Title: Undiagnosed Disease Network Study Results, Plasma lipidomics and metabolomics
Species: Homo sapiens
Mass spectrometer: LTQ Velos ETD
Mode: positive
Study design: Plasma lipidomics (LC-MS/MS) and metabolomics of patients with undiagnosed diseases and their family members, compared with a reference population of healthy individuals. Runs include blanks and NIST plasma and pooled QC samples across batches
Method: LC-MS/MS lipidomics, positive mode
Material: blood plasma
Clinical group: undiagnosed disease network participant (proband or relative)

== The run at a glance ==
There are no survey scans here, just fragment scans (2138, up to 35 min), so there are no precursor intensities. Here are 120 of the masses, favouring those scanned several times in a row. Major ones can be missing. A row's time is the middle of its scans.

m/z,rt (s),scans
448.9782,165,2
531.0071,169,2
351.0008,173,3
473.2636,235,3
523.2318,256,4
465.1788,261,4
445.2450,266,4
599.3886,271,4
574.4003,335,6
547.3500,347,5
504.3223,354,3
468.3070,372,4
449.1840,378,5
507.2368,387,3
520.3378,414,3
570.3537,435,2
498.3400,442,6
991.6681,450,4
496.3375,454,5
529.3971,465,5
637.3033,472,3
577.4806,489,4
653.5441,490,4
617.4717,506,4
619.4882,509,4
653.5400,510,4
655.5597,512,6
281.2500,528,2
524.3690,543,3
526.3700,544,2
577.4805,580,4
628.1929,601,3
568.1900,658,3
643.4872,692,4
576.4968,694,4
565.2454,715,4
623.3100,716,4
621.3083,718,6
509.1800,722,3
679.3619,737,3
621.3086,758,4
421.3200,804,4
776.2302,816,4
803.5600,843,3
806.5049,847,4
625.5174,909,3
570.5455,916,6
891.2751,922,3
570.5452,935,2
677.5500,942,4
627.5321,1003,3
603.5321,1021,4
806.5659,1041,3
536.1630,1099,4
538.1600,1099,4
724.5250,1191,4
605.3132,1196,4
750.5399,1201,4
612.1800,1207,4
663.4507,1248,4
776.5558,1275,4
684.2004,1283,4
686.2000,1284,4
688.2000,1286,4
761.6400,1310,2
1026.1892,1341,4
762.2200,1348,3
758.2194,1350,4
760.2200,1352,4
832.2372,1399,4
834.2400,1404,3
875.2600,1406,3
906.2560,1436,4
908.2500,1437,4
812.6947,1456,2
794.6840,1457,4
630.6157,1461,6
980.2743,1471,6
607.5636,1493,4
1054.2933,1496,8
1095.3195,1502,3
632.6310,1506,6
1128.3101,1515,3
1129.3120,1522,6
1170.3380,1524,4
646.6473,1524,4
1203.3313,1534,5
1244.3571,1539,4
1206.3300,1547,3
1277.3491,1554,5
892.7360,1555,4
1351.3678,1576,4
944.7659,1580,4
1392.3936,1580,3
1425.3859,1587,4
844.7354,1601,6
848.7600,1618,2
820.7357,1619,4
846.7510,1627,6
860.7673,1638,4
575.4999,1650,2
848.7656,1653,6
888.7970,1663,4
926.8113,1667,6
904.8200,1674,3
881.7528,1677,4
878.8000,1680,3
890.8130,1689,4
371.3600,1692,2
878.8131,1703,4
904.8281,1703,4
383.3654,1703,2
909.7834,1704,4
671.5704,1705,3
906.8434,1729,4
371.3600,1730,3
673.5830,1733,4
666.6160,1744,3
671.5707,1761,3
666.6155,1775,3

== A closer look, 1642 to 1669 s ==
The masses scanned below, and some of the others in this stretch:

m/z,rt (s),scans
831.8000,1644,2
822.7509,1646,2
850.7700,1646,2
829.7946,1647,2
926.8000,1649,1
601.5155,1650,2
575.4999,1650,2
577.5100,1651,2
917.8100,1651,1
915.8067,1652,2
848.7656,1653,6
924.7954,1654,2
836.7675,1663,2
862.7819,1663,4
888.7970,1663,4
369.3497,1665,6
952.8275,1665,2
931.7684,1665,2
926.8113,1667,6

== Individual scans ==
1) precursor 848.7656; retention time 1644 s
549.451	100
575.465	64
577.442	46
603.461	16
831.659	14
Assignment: Tentative composition C53H102NO6+. This scan alone may not settle the call. Some main peaks are unassigned, so the spectrum may be mixed.

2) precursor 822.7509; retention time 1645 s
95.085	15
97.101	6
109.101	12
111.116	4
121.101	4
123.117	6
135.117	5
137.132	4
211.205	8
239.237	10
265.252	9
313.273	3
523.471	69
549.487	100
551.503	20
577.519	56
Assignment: Lipid: TG 48:1 (C51H96O6, [M+NH4]+). Sum composition; the individual chains are not resolved.
Fragment ions: 577.519 C37H69O4+ | 551.503 C35H67O4+ | 549.487 C35H65O4+ | 523.471 C33H63O4+ | 265.252 C18H33O+ | 239.237 C16H31O+ | 211.205 C14H27O+ | 137.132 C10H17+ | 135.117 C10H15+ | 123.117 C9H15+ | 111.116 C8H15+ | 109.101 C8H13+ | 97.101 C7H13+ | 95.085 C7H11+

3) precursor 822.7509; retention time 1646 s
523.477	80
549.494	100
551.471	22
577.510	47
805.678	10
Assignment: The ion is C51H100NO6+. This scan alone may not settle the call.

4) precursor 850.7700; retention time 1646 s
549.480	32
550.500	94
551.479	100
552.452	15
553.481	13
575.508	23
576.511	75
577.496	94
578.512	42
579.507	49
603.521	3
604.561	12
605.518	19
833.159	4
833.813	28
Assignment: Tentative composition C53H102NO6+. What was isolated is the M+2 isotope of that ion.

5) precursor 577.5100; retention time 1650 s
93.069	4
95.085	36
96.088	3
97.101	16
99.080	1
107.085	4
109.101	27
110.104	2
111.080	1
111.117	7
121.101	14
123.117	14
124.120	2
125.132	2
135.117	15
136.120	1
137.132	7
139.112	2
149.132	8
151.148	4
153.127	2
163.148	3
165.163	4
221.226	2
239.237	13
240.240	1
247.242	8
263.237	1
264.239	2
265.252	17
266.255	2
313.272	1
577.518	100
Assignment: Low-mass fragments fit 165.163 C12H21+, 163.148 C12H19+, 151.148 C11H19+, 149.132 C11H17+, 137.132 C10H17+, 135.117 C10H15+, 125.132 C9H17+, 123.117 C9H15+, 121.101 C9H13+, 111.117 C8H15+, 109.101 C8H13+, 107.085 C8H11+, 97.101 C7H13+, 95.085 C7H11+, 93.069 C7H9+.

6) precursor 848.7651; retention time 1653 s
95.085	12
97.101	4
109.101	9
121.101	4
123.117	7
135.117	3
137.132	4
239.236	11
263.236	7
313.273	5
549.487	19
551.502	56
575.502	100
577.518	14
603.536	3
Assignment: [M+NH4]+ of TG 50:2, C53H98O6 (rule-based lipid annotation). Sum composition; the individual chains are not resolved.
Fragment ions: 577.518 C37H69O4+ | 575.502 C37H67O4+ | 551.502 C35H67O4+ | 549.487 C35H65O4+ | 313.273 C19H37O3+ | 263.236 C18H31O+ | 239.236 C16H31O+ | 123.117 C9H15+ | 109.101 C8H13+ | 95.085 C7H11+

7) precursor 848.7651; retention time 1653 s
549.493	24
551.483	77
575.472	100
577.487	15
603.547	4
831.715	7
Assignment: Tentative composition C53H102NO6+. This scan alone may not settle the call. Some main peaks are unassigned, so the spectrum may be mixed.

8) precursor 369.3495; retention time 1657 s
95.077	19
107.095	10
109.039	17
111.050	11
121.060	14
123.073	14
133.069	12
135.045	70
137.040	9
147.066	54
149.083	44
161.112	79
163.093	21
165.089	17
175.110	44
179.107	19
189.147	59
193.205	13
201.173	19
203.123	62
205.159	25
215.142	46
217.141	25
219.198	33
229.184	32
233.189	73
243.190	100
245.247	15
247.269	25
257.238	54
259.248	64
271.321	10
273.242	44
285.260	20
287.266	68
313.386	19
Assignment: The ion is C27H45+. This scan alone may not settle the call. Some main peaks are unassigned, so the spectrum may be mixed.

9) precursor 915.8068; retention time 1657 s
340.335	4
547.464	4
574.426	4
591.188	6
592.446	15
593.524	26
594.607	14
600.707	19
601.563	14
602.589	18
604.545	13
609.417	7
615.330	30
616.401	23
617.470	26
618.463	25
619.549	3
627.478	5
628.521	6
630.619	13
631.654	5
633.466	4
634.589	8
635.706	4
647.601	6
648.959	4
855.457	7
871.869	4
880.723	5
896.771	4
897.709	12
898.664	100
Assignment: Tentative composition C57H107N2O6+. This ion alone may not settle the call.

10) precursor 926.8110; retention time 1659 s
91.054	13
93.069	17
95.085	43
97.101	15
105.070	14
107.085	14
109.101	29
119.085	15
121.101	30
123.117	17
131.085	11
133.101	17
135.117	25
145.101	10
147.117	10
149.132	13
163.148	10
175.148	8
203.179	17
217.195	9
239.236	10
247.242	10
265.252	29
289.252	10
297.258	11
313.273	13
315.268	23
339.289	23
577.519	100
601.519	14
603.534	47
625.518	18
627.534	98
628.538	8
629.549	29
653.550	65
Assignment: Lipid: TG 56:5 (C59H104O6, [M+NH4]+). Sum composition; the individual chains are not resolved.
Fragment ions: 653.550 C43H73O4+ | 629.549 C41H73O4+ | 627.534 C41H71O4+ | 625.518 C41H69O4+ | 603.534 C39H71O4+ | 601.519 C39H69O4+ | 577.519 C37H69O4+ | 339.289 C21H39O3+ | 315.268 C22H35O+ | 313.273 C19H37O3+ | 297.258 C22H33+ | 289.252 C20H33O+ | 265.252 C18H33O+ | 247.242 C18H31+ | 239.236 C16H31O+ | 217.195 C16H25+ | 203.179 C15H23+ | 175.148 C13H19+ | 163.148 C12H19+ | 149.132 C11H17+ | 147.117 C11H15+ | 145.101 C11H13+ | 135.117 C10H15+ | 133.101 C10H13+ | 131.085 C10H11+ | 123.117 C9H15+ | 121.101 C9H13+ | 119.085 C9H11+ | 109.101 C8H13+ | 107.085 C8H11+ | 105.070 C8H9+ | 97.101 C7H13+ | 95.085 C7H11+ | 93.069 C7H9+ | 91.054 C7H7+

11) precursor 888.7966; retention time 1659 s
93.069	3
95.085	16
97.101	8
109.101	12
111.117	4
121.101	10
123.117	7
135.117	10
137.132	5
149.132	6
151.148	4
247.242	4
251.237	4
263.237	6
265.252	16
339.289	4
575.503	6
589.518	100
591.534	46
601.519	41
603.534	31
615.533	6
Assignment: triacylglycerol; TG 53:3; C56H102O6; [M+NH4]+. Only the total of carbons and double bonds is known.
Fragment ions: 615.533 C40H71O4+ | 603.534 C39H71O4+ | 601.519 C39H69O4+ | 591.534 C38H71O4+ | 589.518 C38H69O4+ | 575.503 C37H67O4+ | 339.289 C21H39O3+ | 265.252 C18H33O+ | 263.237 C18H31O+ | 251.237 C17H31O+ | 247.242 C18H31+ | 149.132 C11H17+ | 137.132 C10H17+ | 135.117 C10H15+ | 123.117 C9H15+ | 121.101 C9H13+ | 111.117 C8H15+ | 109.101 C8H13+ | 97.101 C7H13+ | 95.085 C7H11+

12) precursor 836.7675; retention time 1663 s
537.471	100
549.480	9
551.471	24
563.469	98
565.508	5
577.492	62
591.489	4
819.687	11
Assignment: Tentative composition C52H102NO6+. Some main peaks are unassigned, so the spectrum may be mixed.

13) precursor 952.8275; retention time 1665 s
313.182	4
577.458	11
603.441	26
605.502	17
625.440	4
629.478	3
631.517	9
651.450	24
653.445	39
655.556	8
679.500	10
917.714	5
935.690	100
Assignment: Tentative composition C61H110NO6+. Some main peaks are unassigned, so the spectrum may be mixed.

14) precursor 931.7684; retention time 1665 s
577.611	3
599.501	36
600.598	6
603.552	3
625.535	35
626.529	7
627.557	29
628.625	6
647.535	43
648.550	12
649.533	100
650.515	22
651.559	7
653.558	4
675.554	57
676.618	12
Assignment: Appears at about the same time as scan 10, and the two masses fit one molecule, C59H104O6, as [M+NH4]+ there and [M+Na]+ here. That would make the ion C59H104NaO6+.
Fragment ions: 649.533 C38H74NaO6+ | 627.557 C38H75O6+ | 625.535 C36H74NaO6+

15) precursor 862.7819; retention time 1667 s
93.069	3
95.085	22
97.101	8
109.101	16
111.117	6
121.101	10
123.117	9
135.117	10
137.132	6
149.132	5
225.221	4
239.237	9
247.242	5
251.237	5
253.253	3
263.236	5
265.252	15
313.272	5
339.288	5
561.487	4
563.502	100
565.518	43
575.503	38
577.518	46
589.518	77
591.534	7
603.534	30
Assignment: Level 3: TG 51:2 | C54H100O6 | [M+NH4]+.
Fragment ions: 603.534 C39H71O4+ | 591.534 C38H71O4+ | 589.518 C38H69O4+ | 577.518 C37H69O4+ | 575.503 C37H67O4+ | 565.518 C36H69O4+ | 563.502 C36H67O4+ | 339.288 C21H39O3+ | 313.272 C19H37O3+ | 265.252 C18H33O+ | 263.236 C18H31O+ | 251.237 C17H31O+ | 247.242 C18H31+ | 239.237 C16H31O+ | 149.132 C11H17+ | 137.132 C10H17+ | 135.117 C10H15+ | 123.117 C9H15+ | 121.101 C9H13+ | 111.117 C8H15+ | 109.101 C8H13+ | 97.101 C7H13+ | 95.085 C7H11+

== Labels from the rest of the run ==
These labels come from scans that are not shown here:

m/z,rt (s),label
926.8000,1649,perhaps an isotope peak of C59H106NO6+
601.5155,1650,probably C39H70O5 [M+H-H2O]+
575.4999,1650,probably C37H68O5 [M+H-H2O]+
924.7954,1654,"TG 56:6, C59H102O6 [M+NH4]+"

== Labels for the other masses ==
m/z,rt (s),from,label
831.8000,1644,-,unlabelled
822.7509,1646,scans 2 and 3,"TG 48:1, C51H96O6 [M+NH4]+"
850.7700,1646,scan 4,perhaps an isotope peak of C53H102NO6+
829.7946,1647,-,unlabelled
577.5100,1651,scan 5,unlabelled
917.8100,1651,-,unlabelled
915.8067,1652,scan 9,tentatively C57H107N2O6+
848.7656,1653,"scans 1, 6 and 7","TG 50:2, C53H98O6 [M+NH4]+"
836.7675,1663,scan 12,tentatively C52H102NO6+ (the spectrum may be mixed)
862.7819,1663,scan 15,"TG 51:2, C54H100O6 [M+NH4]+"
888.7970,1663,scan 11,"TG 53:3, C56H102O6 [M+NH4]+"
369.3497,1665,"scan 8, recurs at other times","probably C27H45+ (the spectrum may be mixed) (perhaps background, or a peak's tail)"
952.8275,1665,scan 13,tentatively C61H110NO6+ (the spectrum may be mixed)
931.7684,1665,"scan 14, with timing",probably [M+Na]+ of the molecule that gives 926.8113 (TG 56:5)
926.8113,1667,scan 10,"TG 56:5, C59H104O6 [M+NH4]+"

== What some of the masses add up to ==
- At 1667 s, 2 masses probably come from one molecule, TG 56:5 (C59H104O6): 926.8113 [M+NH4]+ and 931.7684 [M+Na]+.